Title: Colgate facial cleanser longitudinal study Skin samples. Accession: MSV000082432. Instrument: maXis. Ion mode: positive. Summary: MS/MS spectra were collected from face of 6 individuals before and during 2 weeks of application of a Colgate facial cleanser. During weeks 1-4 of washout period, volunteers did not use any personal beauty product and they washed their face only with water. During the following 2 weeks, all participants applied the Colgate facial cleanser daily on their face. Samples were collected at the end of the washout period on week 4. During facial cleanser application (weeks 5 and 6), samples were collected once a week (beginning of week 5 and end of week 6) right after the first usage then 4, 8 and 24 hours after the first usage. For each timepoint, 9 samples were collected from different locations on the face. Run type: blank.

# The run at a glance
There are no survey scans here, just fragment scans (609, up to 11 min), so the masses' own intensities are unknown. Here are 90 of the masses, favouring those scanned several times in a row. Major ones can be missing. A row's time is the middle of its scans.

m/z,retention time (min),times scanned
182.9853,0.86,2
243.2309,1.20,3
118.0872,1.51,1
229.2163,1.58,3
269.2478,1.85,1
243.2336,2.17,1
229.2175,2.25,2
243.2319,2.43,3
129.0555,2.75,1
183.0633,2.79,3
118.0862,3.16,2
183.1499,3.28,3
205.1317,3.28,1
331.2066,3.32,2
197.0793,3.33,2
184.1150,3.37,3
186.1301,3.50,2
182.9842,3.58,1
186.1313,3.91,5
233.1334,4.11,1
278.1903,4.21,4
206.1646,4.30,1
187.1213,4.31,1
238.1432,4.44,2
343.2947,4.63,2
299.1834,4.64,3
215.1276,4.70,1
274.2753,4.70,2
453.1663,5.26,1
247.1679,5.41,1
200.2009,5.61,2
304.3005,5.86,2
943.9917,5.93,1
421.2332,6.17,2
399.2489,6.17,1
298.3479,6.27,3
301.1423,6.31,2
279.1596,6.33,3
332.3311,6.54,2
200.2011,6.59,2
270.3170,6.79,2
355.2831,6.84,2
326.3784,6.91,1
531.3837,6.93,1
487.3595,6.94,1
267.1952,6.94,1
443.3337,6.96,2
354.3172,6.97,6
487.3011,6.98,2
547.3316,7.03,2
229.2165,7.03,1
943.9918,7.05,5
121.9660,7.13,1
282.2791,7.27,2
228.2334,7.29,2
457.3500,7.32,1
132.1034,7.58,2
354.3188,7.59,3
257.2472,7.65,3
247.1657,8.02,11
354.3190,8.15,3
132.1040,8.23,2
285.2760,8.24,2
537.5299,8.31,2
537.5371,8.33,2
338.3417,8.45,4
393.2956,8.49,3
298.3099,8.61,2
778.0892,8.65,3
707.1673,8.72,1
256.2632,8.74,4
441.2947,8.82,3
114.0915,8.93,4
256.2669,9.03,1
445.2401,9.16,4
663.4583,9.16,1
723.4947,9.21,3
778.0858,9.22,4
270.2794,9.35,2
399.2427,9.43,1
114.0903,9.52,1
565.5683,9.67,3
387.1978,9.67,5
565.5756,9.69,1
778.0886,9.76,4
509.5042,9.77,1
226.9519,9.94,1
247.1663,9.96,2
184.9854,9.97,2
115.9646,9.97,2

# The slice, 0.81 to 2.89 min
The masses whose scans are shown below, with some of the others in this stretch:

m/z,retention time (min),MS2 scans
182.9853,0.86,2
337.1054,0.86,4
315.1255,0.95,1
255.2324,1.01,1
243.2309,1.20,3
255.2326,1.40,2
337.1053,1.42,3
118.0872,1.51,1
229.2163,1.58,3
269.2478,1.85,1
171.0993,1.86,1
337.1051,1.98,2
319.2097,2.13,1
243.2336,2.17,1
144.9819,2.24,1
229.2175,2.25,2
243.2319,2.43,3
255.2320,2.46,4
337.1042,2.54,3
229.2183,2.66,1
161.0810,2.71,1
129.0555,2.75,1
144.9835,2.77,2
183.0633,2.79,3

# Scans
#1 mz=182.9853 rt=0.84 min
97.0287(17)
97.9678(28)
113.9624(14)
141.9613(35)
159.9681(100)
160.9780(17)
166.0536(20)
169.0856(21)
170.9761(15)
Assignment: Likely inorganic or metal-containing ion. Confidence 0.80.

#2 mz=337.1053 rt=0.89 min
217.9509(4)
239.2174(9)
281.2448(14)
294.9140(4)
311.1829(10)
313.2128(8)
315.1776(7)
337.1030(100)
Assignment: Tentative composition C18H18NaO5+. Another ion of the same compound would help confirm this.

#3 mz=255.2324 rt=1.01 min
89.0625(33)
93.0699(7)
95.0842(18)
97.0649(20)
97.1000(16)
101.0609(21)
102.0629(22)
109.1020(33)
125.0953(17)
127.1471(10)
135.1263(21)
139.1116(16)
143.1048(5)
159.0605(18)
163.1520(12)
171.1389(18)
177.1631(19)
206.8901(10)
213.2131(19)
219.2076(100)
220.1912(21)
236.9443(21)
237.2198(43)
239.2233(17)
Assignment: Ion C16H31O2+, likely [M+H]+ of C16H30O2; structure open.

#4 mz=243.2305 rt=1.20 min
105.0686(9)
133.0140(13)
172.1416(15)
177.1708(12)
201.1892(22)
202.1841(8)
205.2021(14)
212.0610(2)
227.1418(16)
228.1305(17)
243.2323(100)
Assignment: Tentative composition C15H31O2+. A better scan would help confirm this.

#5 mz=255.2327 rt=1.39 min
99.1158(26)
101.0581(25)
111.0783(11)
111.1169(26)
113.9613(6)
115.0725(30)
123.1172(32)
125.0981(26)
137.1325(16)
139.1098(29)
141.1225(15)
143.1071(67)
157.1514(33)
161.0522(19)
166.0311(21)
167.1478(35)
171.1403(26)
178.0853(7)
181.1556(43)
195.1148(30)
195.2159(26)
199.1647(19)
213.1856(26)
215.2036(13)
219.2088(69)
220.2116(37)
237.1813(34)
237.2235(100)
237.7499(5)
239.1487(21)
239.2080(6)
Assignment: Ion C16H31O2+, likely [M+H]+ of C16H30O2; structure open. Much of the strong signal is not assigned to this ion.

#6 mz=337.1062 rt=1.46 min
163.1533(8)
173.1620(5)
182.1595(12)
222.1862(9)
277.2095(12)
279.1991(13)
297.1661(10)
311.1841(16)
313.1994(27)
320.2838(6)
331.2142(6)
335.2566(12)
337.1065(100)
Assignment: Tentative composition C18H18NaO5+. Another ion of the same compound would help confirm this.

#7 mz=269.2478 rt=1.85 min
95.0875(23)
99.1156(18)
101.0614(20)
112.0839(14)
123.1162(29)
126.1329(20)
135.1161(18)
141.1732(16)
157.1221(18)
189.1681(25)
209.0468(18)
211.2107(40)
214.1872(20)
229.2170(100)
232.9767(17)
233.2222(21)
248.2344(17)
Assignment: Tentative composition C17H33O2+. Much of the strong signal is not assigned to this ion.

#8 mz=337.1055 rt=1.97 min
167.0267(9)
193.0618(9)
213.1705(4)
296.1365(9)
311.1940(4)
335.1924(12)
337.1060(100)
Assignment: Tentative composition C18H18NaO5+. Another ion of the same compound would help confirm this.

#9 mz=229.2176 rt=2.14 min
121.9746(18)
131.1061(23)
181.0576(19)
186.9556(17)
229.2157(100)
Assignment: Tentative composition C14H29O2+. A better scan would help confirm this.

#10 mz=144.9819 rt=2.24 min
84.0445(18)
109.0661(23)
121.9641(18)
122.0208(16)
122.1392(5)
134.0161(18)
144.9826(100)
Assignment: Tentative composition C5H2N2NaS+. A better scan would help confirm this.

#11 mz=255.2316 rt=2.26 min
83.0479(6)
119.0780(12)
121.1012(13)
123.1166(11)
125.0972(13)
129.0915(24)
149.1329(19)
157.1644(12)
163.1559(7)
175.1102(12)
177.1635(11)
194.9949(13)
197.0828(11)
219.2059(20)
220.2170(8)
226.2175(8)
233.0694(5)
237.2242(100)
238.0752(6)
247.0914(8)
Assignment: Ion C16H31O2+, likely [M+H]+ of C16H30O2; structure open.

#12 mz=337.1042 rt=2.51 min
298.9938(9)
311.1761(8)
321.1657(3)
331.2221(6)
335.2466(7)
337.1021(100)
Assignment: Tentative composition C18H18NaO5+. Another ion of the same compound would help confirm this.

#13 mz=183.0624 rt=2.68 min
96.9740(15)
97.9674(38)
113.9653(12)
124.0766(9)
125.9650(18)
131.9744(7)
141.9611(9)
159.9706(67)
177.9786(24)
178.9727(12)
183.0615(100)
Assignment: The ion is C7H12NaO4+. Another ion of the same compound would help confirm this. Much of the strong signal is not assigned to this ion.

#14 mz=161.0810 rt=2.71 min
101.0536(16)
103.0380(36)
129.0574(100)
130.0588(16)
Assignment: Ion C7H13O4+, likely [M+H]+ of C7H12O4; structure open. Much of the strong signal is not assigned to this ion.

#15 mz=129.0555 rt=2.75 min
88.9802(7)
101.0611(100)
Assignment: Tentative composition C6H9O3+. A better scan would help confirm this.

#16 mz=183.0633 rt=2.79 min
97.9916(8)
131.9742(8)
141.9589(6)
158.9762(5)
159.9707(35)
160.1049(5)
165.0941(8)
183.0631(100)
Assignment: Likely inorganic or metal-containing ion. Confidence 0.80.

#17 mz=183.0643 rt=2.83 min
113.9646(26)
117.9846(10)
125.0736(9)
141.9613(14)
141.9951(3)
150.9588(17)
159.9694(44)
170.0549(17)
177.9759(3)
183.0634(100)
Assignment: The ion is C9H11O4+. A better scan would help confirm this.

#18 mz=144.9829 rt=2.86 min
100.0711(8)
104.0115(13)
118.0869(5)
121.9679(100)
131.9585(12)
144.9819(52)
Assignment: The ion is C5H2N2NaS+. Much of the strong signal is not assigned to this ion.

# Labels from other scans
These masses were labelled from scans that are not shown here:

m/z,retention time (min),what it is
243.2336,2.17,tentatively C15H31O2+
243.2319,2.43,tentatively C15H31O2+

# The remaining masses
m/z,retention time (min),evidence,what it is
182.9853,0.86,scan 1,probably an inorganic or metal-containing ion
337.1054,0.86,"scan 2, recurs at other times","tentatively C18H18NaO5+ (perhaps background, or a peak's tail)"
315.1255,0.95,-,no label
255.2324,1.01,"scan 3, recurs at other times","probably C16H30O2 [M+H]+ (perhaps background, or a peak's tail)"
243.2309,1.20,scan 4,tentatively C15H31O2+
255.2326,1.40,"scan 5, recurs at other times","probably C16H30O2 [M+H]+ (the spectrum may be mixed) (perhaps background, or a peak's tail)"
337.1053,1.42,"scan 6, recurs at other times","tentatively C18H18NaO5+ (perhaps background, or a peak's tail)"
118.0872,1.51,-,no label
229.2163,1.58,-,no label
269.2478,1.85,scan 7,tentatively C17H33O2+ (the spectrum may be mixed)
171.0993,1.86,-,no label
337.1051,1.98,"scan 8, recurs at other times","tentatively C18H18NaO5+ (perhaps background, or a peak's tail)"
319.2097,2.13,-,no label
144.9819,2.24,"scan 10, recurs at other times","tentatively C5H2N2NaS+ (perhaps background, or a peak's tail)"
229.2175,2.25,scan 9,tentatively C14H29O2+
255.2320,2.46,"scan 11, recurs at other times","probably C16H30O2 [M+H]+ (perhaps background, or a peak's tail)"
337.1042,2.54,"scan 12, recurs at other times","tentatively C18H18NaO5+ (perhaps background, or a peak's tail)"
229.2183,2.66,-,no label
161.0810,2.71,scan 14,probably C7H12O4 [M+H]+ (the spectrum may be mixed)
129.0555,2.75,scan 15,tentatively C6H9O3+
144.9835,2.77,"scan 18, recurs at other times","probably C5H2N2NaS+ (the spectrum may be mixed) (perhaps background, or a peak's tail)"
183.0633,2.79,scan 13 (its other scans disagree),probably C7H12NaO4+ (the spectrum may be mixed)